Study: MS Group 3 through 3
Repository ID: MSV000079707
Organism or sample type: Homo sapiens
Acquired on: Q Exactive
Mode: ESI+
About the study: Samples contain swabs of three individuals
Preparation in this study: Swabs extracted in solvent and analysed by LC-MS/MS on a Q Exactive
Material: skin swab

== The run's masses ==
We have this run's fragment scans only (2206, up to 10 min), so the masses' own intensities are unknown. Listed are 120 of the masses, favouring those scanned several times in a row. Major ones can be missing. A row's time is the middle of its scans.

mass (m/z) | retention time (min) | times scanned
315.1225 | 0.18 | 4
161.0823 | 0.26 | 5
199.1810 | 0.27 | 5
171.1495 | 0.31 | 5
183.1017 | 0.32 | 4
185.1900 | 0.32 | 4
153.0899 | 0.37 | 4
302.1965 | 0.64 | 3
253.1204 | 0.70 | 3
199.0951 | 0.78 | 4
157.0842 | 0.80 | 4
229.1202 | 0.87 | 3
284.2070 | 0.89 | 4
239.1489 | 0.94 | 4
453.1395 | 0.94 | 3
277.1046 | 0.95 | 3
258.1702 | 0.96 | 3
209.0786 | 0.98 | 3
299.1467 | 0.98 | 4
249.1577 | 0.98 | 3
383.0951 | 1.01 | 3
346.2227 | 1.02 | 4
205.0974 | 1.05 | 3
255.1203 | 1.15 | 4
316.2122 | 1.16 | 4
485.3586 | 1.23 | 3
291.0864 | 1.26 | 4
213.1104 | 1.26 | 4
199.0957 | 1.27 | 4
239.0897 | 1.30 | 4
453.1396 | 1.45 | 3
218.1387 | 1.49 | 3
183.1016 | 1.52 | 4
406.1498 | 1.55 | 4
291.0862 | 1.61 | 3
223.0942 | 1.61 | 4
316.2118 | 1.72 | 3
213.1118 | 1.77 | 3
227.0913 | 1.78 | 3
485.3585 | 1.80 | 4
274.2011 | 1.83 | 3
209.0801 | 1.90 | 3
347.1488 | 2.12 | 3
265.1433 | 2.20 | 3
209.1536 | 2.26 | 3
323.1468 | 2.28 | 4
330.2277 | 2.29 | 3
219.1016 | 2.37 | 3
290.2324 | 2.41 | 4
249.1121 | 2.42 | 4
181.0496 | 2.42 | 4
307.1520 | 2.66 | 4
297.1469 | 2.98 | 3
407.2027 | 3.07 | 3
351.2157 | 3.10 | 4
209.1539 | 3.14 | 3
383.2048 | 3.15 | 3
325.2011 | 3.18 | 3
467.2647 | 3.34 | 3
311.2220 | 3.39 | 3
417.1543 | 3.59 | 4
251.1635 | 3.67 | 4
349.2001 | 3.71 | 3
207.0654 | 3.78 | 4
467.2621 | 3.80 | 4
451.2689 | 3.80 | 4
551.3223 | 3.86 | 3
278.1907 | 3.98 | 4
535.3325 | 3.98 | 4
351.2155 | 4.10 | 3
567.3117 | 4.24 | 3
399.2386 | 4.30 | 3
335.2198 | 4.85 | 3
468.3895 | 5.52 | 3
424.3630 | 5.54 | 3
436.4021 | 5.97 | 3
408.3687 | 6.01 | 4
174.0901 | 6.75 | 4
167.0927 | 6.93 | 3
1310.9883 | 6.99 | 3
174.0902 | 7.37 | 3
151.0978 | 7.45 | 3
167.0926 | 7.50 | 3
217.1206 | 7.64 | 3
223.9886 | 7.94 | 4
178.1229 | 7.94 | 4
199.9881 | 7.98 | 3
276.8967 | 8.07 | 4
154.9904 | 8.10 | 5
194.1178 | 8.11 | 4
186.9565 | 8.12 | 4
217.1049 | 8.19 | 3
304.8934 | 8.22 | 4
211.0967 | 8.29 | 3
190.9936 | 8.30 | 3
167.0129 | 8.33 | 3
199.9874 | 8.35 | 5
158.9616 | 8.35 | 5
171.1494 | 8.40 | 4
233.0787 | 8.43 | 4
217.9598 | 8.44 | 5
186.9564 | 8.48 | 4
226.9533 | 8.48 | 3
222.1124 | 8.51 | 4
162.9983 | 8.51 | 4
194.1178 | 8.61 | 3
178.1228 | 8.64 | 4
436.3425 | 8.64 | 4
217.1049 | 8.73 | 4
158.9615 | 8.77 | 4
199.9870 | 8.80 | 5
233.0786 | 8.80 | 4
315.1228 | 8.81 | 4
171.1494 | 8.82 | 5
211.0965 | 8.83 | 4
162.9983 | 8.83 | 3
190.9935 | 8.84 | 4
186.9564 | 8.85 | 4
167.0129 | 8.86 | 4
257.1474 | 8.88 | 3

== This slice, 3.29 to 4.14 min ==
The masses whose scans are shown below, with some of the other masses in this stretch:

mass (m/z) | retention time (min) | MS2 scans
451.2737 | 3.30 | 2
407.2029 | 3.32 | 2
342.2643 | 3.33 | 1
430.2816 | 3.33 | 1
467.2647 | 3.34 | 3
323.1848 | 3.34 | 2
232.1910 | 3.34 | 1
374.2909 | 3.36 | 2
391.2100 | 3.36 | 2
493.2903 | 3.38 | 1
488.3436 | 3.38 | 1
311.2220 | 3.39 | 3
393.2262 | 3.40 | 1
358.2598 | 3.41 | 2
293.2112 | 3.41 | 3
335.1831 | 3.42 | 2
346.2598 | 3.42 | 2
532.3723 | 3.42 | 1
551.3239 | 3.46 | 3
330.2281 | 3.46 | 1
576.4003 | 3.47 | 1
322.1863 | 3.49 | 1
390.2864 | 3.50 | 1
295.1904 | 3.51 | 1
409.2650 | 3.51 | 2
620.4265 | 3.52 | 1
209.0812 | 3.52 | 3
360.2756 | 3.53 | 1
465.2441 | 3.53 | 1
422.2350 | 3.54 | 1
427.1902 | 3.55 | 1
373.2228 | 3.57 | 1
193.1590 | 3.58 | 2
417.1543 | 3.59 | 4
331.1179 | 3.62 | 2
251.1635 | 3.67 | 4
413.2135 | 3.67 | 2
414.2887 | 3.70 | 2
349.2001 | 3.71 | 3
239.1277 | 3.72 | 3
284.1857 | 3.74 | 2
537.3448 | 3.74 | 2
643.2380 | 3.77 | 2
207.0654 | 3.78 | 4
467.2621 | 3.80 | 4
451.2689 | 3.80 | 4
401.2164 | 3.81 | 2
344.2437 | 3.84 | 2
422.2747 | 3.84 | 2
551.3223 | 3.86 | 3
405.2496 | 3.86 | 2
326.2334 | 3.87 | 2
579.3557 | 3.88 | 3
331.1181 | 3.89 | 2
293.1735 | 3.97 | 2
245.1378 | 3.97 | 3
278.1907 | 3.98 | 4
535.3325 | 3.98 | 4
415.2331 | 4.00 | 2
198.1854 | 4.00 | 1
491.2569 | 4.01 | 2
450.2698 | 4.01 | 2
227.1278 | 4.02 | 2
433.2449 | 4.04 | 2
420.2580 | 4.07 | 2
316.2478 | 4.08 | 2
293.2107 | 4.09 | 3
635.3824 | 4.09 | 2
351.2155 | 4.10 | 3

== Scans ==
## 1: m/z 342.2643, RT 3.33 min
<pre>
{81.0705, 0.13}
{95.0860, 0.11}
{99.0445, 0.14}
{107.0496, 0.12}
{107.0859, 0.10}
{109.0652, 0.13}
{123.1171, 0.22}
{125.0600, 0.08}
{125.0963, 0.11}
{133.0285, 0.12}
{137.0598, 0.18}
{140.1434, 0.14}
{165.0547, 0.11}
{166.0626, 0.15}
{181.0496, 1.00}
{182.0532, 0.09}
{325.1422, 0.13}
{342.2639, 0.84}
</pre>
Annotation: Best ion formula, uncertain: C19H36NO4+.
Peaks: m/z 81.0705 C6H9+ | m/z 95.0860 C7H11+ | m/z 99.0445 C5H7O2+ | m/z 107.0496 C7H7O+ | m/z 107.0859 C8H11+ | m/z 109.0652 C7H9O+ | m/z 123.1171 C9H15+ | m/z 125.0600 C7H9O2+ | m/z 133.0285 C8H5O2+ | m/z 137.0598 C8H9O2+ | m/z 140.1434 C9H18N+ | m/z 165.0547 C9H9O3+ | m/z 166.0626 C9H10O3+• | m/z 342.2639 C19H36NO4+ (precursor)

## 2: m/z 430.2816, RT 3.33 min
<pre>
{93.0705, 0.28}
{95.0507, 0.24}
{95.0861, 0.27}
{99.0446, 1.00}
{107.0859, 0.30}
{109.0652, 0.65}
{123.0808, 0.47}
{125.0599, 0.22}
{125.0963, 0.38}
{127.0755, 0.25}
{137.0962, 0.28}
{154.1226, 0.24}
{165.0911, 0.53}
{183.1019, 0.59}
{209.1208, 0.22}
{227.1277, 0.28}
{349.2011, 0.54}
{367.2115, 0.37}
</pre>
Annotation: Formula candidates: C22H40NO7+, score 0.34. Low-mass fragments fit 127.0755 C7H11O2+, 125.0599 C7H9O2+, 109.0652 C7H9O+, 107.0859 C8H11+, 99.0446 C5H7O2+, 95.0861 C7H11+, 93.0705 C7H9+.

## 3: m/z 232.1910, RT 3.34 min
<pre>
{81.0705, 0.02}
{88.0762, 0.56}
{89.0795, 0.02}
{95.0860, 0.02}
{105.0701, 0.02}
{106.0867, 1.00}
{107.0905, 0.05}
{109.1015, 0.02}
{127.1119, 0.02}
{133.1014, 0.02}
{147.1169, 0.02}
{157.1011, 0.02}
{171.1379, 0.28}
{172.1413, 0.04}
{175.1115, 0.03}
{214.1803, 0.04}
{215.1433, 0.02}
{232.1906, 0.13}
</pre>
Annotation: [M+H]+ of C12H25NO3, probably N,N-bis(2-hydroxyethyl)octanamide, CCCCCCCC(=O)N(CCO)CCO. Class: Fatty Acyls.
Candidates for C12H25NO3 [M+H]+, with the chance of each: N,N-bis(2-hydroxyethyl)octanamide, CCCCCCCC(=O)N(CCO)CCO 78% | other 22%
Peaks: m/z 88.0762 C4H10NO+ | m/z 106.0867 C4H12NO2+ | m/z 171.1379 C10H19O2+ (C2H7NO lost) | m/z 232.1906 C12H26NO3+ (precursor)

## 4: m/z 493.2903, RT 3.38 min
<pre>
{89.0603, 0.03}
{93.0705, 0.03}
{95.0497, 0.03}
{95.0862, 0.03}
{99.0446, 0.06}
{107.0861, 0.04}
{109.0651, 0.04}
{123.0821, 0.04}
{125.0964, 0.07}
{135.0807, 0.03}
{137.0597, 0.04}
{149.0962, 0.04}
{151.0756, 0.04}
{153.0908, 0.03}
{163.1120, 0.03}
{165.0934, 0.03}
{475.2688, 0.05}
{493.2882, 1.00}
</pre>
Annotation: Low-mass fragments fit 163.1120 C11H15O+, 135.0807 C9H11O+, 109.0651 C7H9O+, 107.0861 C8H11+, 99.0446 C5H7O2+, 95.0862 C7H11+, 95.0497 C6H7O+, 93.0705 C7H9+, 89.0603 C4H9O2+.

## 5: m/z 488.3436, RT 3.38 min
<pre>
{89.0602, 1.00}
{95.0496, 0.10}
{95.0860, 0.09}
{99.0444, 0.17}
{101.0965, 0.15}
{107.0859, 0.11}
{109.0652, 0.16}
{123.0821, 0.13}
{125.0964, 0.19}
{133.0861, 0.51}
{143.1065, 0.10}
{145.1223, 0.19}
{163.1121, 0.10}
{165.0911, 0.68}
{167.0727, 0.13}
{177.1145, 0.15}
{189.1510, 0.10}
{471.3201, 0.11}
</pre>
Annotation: Ion C22H50NO10+, likely [M+NH4]+ of C22H46O10; structure open. Class: Organooxygen compounds.
Candidates for C22H46O10 [M+NH4]+, with the chance of each: CCCCOCCOCCOCCOCCOCCOCCOCCOCCOCCO 38% | CC(C)COCCOCCOCCOCCOCCOCCOCCOCCOCCO 4% | CCC(C)OCCOCCOCCOCCOCCOCCOCCOCCOCCO 3% | other 55%
Peaks: m/z 89.0602 C4H9O2+ | m/z 95.0496 C6H7O+ | m/z 95.0860 C7H11+ | m/z 99.0444 C5H7O2+ | m/z 101.0965 C6H13O+ | m/z 107.0859 C8H11+ | m/z 109.0652 C7H9O+ | m/z 133.0861 C6H13O3+ | m/z 143.1065 C8H15O2+ | m/z 145.1223 C8H17O2+ | m/z 163.1121 C11H15O+ | m/z 165.0911 C10H13O2+ | m/z 167.0727 C12H9N+• | m/z 177.1145 C11H15NO+• | m/z 189.1510 C13H19N+•

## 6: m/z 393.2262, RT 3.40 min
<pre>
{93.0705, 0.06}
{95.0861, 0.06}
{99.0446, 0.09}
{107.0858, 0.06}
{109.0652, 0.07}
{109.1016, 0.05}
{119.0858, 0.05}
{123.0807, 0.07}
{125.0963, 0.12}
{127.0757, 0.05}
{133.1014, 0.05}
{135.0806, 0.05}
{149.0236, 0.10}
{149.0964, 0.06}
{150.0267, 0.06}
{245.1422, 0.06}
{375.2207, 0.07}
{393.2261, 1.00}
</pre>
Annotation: Best ion formula, uncertain: C22H33O6+. This scan alone may not settle the call.
Candidates for C22H32O6 [M+H]+, with the chance of each: Akaeolide, CCCC1C(=O)C2CCC3(C)CC(C)C(O3)C(O)C=C(C)C(=O)CC1OC2=O 10% | Mangromicin B, CCCC1C(O)=C2CCC3(C)CC(C)C(O3)C(O)C=C(C)C(=O)CC1OC2=O 3% | other 87%
Peaks: m/z 93.0705 C7H9+ | m/z 95.0861 C7H11+ | m/z 99.0446 C5H7O2+ | m/z 107.0858 C8H11+ | m/z 109.0652 C7H9O+ | m/z 109.1016 C8H13+ | m/z 119.0858 C9H11+ | m/z 127.0757 C7H11O2+ | m/z 133.1014 C10H13+ | m/z 135.0806 C9H11O+ | m/z 149.0236 C8H5O3+ | m/z 149.0964 C10H13O+ | m/z 393.2261 C22H33O6+ (precursor)

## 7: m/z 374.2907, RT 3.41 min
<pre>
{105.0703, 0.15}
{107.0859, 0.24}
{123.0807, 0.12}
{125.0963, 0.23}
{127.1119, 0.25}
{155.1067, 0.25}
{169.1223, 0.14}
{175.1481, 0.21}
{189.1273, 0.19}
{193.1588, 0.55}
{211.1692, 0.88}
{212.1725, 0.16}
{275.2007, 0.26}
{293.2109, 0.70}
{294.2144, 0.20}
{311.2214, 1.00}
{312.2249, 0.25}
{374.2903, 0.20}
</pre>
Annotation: Best ion formula, uncertain: C20H40NO5+. This spectrum alone may not be enough to confirm it.
Peaks: m/z 105.0703 C8H9+ | m/z 107.0859 C8H11+ | m/z 127.1119 C8H15O+ | m/z 155.1067 C9H15O2+ | m/z 169.1223 C10H17O2+ | m/z 175.1481 C13H19+ | m/z 189.1273 C13H17O+ | m/z 193.1588 C13H21O+ | m/z 211.1692 C13H23O2+ | m/z 275.2007 C18H27O2+ | m/z 293.2109 C18H29O3+ | m/z 311.2214 C18H31O4+ | m/z 374.2903 C20H40NO5+ (precursor)

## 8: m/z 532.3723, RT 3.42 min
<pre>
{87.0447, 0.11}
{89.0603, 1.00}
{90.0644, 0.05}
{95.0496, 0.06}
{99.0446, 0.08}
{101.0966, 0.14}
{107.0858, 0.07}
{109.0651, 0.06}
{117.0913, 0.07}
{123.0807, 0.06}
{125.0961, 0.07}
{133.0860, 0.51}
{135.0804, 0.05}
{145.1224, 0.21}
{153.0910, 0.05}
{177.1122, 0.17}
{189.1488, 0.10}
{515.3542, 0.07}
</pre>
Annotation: Low-mass fragments fit 133.0860 C6H13O3+, 117.0913 C6H13O2+, 109.0651 C7H9O+, 107.0858 C8H11+, 101.0966 C6H13O+, 99.0446 C5H7O2+, 95.0496 C6H7O+, 89.0603 C4H9O2+, 87.0447 C4H7O2+.

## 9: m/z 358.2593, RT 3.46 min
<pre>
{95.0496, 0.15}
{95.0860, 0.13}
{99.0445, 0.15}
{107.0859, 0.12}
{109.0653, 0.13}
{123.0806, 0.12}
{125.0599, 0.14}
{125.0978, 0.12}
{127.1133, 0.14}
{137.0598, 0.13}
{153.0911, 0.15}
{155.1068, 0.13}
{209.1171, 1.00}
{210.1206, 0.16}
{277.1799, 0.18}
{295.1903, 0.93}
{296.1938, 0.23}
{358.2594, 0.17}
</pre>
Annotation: Best ion formula, uncertain: C19H36NO5+. This spectrum alone may not be enough to confirm it.
Peaks: m/z 95.0496 C6H7O+ | m/z 95.0860 C7H11+ | m/z 99.0445 C5H7O2+ | m/z 107.0859 C8H11+ | m/z 109.0653 C7H9O+ | m/z 125.0599 C7H9O2+ | m/z 137.0598 C8H9O2+ | m/z 153.0911 C9H13O2+ | m/z 155.1068 C9H15O2+ | m/z 277.1799 C17H25O3+ | m/z 295.1903 C17H27O4+ | m/z 358.2594 C19H36NO5+ (precursor)

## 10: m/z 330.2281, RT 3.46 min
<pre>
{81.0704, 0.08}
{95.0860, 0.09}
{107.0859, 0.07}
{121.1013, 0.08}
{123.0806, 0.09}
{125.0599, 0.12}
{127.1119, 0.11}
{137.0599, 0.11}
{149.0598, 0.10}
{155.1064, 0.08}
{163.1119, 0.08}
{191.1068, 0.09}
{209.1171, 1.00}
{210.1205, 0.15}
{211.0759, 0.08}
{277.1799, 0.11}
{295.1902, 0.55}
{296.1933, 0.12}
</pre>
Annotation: Ion C17H32NO5+, likely [M+NH4]+ of C17H28O5; structure open. Much of the strong signal is not assigned to this ion.

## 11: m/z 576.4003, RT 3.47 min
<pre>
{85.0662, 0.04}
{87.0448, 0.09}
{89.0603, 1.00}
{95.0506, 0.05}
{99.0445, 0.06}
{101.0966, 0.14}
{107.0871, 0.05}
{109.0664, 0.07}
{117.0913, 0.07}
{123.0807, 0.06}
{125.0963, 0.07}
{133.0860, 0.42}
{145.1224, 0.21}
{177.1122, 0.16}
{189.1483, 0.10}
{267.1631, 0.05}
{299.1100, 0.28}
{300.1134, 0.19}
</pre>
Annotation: Low-mass fragments fit 117.0913 C6H13O2+, 101.0966 C6H13O+, 99.0445 C5H7O2+, 89.0603 C4H9O2+, 87.0448 C4H7O2+.

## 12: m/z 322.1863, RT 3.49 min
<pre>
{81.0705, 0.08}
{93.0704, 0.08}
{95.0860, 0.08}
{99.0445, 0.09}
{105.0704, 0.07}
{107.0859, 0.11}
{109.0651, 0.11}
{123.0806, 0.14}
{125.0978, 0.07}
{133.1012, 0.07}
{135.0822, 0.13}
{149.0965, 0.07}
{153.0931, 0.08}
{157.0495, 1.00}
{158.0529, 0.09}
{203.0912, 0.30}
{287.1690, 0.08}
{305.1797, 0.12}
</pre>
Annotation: Ion C14H28NO7+, likely [M+NH4]+ of C14H24O7; structure open. This scan alone may not settle the call.
Peaks: m/z 81.0705 C6H9+ | m/z 93.0704 C7H9+ | m/z 95.0860 C7H11+ | m/z 99.0445 C5H7O2+ | m/z 105.0704 C8H9+ | m/z 107.0859 C8H11+ | m/z 109.0651 C7H9O+ | m/z 133.1012 C10H13+ | m/z 149.0965 C10H13O+ | m/z 157.0495 C7H9O4+ | m/z 203.0912 C9H15O5+

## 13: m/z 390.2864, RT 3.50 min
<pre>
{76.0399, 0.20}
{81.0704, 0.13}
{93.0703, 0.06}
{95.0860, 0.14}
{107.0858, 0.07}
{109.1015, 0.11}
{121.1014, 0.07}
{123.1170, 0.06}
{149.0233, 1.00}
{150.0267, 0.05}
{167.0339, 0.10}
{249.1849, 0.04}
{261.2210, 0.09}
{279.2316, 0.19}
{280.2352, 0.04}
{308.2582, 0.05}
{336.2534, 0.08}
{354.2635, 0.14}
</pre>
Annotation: Low-mass fragments fit 123.1170 C9H15+, 121.1014 C9H13+, 109.1015 C8H13+, 107.0858 C8H11+, 95.0860 C7H11+, 93.0703 C7H9+, 81.0704 C6H9+, 76.0399 C2H6NO2+.

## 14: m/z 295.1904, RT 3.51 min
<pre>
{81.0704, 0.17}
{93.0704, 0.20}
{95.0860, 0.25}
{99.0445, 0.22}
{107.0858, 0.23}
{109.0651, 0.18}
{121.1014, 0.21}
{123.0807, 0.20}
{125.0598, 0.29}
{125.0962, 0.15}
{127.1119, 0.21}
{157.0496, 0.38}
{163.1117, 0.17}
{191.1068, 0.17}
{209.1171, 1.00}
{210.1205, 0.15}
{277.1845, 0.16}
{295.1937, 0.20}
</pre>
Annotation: Elutes with scan 10, and the two masses fit one molecule, C17H28O5, as [M+NH4]+ there and [M+H-H2O]+ here. So this ion is probably C17H27O4+.
Peaks: m/z 81.0704 C6H9+ | m/z 93.0704 C7H9+ | m/z 95.0860 C7H11+ | m/z 99.0445 C5H7O2+ | m/z 107.0858 C8H11+ | m/z 109.0651 C7H9O+ | m/z 121.1014 C9H13+ | m/z 125.0598 C7H9O2+ | m/z 127.1119 C8H15O+ | m/z 157.0496 C7H9O4+ | m/z 163.1117 C11H15O+ | m/z 191.1068 C12H15O2+ | m/z 209.1171 C12H17O3+ (C5H10O lost) | m/z 295.1937 C17H27O4+ (precursor)

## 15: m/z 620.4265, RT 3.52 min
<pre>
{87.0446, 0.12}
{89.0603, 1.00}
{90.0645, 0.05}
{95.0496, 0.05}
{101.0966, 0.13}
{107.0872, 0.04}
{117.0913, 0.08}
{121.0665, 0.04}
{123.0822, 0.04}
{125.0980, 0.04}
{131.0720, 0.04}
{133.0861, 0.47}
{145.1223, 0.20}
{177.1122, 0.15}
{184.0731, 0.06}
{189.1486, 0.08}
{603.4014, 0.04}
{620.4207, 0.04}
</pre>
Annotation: Low-mass fragments fit 133.0861 C6H13O3+, 117.0913 C6H13O2+, 101.0966 C6H13O+, 95.0496 C6H7O+, 89.0603 C4H9O2+, 87.0446 C4H7O2+.

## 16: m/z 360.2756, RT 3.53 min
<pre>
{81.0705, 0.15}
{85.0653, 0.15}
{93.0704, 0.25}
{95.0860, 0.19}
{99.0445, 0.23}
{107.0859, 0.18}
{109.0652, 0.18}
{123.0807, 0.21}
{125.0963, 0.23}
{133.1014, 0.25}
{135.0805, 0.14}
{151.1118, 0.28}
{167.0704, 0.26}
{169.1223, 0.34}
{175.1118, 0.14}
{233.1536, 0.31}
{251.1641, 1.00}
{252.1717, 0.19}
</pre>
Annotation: Formula candidates: C19H38NO5+, score 0.23. Low-mass fragments fit 133.1014 C10H13+, 109.0652 C7H9O+, 107.0859 C8H11+, 99.0445 C5H7O2+, 95.0860 C7H11+, 93.0704 C7H9+, 85.0653 C5H9O+, 81.0705 C6H9+.

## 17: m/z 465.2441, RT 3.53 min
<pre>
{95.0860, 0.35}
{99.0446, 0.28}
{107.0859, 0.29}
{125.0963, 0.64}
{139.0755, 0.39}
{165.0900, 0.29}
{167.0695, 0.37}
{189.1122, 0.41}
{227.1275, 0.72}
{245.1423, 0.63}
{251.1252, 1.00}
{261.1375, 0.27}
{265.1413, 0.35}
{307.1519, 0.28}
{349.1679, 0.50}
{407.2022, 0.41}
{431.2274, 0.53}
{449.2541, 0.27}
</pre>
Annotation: Low-mass fragments fit 107.0859 C8H11+, 99.0446 C5H7O2+, 95.0860 C7H11+.

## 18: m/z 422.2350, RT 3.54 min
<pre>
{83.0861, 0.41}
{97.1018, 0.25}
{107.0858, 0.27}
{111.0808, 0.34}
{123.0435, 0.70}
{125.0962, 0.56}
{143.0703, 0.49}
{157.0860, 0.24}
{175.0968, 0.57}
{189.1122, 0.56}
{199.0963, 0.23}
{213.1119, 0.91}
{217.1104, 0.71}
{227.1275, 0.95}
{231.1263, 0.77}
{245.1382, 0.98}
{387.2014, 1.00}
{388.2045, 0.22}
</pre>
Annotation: Low-mass fragments fit 111.0808 C7H11O+, 107.0858 C8H11+, 97.1018 C7H13+, 83.0861 C6H11+.

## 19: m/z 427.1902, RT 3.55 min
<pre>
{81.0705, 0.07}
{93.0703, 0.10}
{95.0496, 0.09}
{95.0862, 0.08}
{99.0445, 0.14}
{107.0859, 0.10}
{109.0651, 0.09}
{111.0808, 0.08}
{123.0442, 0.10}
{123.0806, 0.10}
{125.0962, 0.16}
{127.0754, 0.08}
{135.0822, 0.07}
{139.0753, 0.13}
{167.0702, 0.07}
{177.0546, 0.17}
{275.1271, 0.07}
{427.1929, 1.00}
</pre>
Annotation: Low-mass fragments fit 123.0442 C7H7O2+, 111.0808 C7H11O+, 109.0651 C7H9O+, 107.0859 C8H11+, 99.0445 C5H7O2+, 95.0862 C7H11+, 95.0496 C6H7O+, 93.0703 C7H9+, 81.0705 C6H9+.

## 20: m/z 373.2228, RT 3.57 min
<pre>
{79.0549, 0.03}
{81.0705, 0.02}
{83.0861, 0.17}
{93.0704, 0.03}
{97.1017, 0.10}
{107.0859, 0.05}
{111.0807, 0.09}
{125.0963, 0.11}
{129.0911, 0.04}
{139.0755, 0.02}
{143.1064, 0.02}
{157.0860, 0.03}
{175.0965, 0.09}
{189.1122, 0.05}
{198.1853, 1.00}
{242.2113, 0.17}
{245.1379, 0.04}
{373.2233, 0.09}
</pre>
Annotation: Ion formula C19H33O7+; adduct and structure open. Another ion of the same compound would help confirm this. Much of the strong signal is not assigned to this ion.

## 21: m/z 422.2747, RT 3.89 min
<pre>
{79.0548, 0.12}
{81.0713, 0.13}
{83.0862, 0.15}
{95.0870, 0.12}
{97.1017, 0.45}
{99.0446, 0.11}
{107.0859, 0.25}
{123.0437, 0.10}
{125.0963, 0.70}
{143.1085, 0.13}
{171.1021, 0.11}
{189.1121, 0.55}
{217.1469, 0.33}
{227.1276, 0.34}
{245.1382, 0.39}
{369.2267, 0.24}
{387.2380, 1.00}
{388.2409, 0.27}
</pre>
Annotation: Ion formula C20H40NO8+; adduct and structure open. Class: Fatty Acyls.
Peaks: m/z 79.0548 C6H7+ | m/z 83.0862 C6H11+ | m/z 97.1017 C7H13+ | m/z 99.0446 C5H7O2+ | m/z 107.0859 C8H11+ | m/z 123.0437 C7H7O2+ | m/z 171.1021 C9H15O3+ | m/z 189.1121 C9H17O4+ | m/z 217.1469 C14H19NO+• | m/z 227.1276 C12H19O4+ | m/z 245.1382 C12H21O5+ | m/z 369.2267 C20H33O6+ (2 H2O + NH3 lost) | m/z 387.2380 C20H35O7+ (H2O + NH3 lost)

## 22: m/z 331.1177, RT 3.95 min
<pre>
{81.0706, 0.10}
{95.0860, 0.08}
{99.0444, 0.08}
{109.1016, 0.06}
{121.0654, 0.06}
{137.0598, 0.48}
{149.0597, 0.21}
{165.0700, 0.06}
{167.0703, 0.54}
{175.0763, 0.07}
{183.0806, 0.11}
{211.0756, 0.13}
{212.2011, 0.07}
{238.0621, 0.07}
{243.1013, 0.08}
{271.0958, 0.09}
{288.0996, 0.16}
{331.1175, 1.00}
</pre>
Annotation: Ion C18H19O6+, likely [M+H]+ of C18H18O6; structure open.
Peaks: m/z 81.0706 C6H9+ | m/z 95.0860 C7H11+ | m/z 99.0444 C5H7O2+ | m/z 109.1016 C8H13+ | m/z 121.0654 C8H9O+ | m/z 137.0598 C8H9O2+ | m/z 149.0597 C9H9O2+ | m/z 165.0700 C13H9+ | m/z 167.0703 C9H11O3+ | m/z 175.0763 C11H11O2+ | m/z 183.0806 C13H11O+ | m/z 211.0756 C14H11O2+ | m/z 238.0621 C15H10O3+• | m/z 243.1013 C15H15O3+ (C3H4O3 lost) | m/z 288.0996 C16H16O5+• | m/z 331.1175 C18H19O6+ (precursor)

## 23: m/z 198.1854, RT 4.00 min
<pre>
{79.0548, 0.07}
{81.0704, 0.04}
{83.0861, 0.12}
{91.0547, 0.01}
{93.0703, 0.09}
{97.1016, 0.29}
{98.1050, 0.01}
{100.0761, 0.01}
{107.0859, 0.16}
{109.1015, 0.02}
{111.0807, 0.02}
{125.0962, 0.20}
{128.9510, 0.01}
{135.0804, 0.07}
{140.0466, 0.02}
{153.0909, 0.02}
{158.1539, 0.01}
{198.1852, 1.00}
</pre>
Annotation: Ion formula C12H24NO+; adduct and structure open.
Peaks: m/z 79.0548 C6H7+ | m/z 81.0704 C6H9+ | m/z 83.0861 C6H11+ | m/z 91.0547 C7H7+ | m/z 93.0703 C7H9+ | m/z 97.1016 C7H13+ | m/z 100.0761 C5H10NO+ (C7H14 lost) | m/z 107.0859 C8H11+ | m/z 109.1015 C8H13+ (C4H11NO lost) | m/z 111.0807 C7H11O+ (C5H13N lost) | m/z 158.1539 C9H20NO+ (C3H4 lost) | m/z 198.1852 C12H24NO+ (precursor)

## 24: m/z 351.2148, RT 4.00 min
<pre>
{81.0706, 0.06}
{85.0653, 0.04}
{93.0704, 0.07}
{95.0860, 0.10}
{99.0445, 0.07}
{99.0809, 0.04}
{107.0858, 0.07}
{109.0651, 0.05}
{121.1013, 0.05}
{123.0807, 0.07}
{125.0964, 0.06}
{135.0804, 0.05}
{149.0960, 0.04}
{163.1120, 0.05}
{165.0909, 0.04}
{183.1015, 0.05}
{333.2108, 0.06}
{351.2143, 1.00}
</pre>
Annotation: Ion formula C18H32NaO5+; adduct and structure open. Another ion of the same compound would help confirm this.
Peaks: m/z 81.0706 C6H9+ | m/z 85.0653 C5H9O+ | m/z 93.0704 C7H9+ | m/z 95.0860 C7H11+ | m/z 99.0445 C5H7O2+ | m/z 99.0809 C6H11O+ | m/z 107.0858 C8H11+ | m/z 109.0651 C7H9O+ | m/z 121.1013 C9H13+ | m/z 135.0804 C9H11O+ | m/z 149.0960 C10H13O+ | m/z 163.1120 C11H15O+ | m/z 165.0909 C10H13O2+ | m/z 183.1015 C10H15O3+ | m/z 351.2143 C18H32NaO5+ (precursor)

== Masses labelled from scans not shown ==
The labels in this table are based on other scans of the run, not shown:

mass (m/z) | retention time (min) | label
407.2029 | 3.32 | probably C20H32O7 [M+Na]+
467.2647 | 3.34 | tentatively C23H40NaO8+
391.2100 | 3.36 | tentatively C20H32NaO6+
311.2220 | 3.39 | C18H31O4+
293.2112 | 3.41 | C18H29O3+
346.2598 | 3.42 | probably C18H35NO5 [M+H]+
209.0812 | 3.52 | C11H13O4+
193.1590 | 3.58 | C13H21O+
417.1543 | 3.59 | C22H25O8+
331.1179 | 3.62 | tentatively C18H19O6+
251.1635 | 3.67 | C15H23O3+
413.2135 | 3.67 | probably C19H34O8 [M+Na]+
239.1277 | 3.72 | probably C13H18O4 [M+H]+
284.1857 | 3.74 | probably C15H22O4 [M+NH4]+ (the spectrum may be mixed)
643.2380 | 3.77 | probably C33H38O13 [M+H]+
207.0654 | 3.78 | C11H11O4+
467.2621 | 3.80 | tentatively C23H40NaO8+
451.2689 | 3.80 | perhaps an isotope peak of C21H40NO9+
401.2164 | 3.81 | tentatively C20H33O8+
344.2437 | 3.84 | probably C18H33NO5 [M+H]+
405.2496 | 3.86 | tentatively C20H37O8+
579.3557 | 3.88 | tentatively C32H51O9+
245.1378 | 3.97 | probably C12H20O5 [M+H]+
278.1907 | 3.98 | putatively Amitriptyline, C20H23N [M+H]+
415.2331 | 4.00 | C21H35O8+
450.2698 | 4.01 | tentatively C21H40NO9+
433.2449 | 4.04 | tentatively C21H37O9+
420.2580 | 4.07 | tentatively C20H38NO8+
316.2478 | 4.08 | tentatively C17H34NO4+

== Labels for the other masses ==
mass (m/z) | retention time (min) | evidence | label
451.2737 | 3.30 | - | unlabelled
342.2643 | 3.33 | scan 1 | tentatively C19H36NO4+
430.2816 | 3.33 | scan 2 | unlabelled
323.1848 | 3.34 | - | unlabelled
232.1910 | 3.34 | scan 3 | likely N,N-bis(2-hydroxyethyl)octanamide, C12H25NO3 [M+H]+, usually a lab contaminant
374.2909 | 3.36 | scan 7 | tentatively C20H40NO5+
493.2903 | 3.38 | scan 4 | unlabelled
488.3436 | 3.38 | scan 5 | probably C22H46O10 [M+NH4]+
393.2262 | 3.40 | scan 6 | tentatively C22H33O6+
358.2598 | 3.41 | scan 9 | tentatively C19H36NO5+
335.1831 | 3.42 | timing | probably [M+Na]+ of the molecule that gives 330.2281 (C17H28O5)
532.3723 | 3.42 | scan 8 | unlabelled
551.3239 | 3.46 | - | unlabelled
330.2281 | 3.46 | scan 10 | probably C17H28O5 [M+NH4]+ (the spectrum may be mixed)
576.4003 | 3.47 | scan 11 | unlabelled
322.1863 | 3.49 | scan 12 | probably C14H24O7 [M+NH4]+
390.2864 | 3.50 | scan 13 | unlabelled
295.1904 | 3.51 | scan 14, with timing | probably [M+H-H2O]+ of the molecule that gives 330.2281 (C17H28O5)
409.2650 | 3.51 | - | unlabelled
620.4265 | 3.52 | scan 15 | unlabelled
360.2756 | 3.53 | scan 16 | unlabelled
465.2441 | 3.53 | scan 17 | unlabelled
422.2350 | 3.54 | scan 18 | unlabelled
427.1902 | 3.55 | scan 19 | unlabelled
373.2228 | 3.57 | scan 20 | probably C19H33O7+ (the spectrum may be mixed)
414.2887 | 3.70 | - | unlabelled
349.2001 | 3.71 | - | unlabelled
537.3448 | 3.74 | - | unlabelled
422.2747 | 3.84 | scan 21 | C20H40NO8+
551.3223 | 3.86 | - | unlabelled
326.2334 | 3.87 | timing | probably [M+H-H2O]+ of the molecule that gives 344.2437 (C18H33NO5)
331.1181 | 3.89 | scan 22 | probably C18H18O6 [M+H]+
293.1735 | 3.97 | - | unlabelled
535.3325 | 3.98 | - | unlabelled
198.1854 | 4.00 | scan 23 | C12H24NO+
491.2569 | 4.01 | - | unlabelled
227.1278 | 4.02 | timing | probably [M+H-H2O]+ of the molecule that gives 245.1378 (C12H20O5)
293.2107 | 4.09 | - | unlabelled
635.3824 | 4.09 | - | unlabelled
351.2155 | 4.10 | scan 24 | probably C18H32NaO5+

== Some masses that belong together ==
- At 3.46 min, 3 masses probably come from one molecule, C17H28O5: 330.2281 [M+NH4]+, 335.1831 [M+Na]+ and 295.1904 [M+H-H2O]+.
- At 3.84 min, 2 masses probably come from one molecule, C18H33NO5: 344.2437 [M+H]+ and 326.2334 [M+H-H2O]+.
- At 3.97 min, 2 masses probably come from one molecule, C12H20O5: 245.1378 [M+H]+ and 227.1278 [M+H-H2O]+.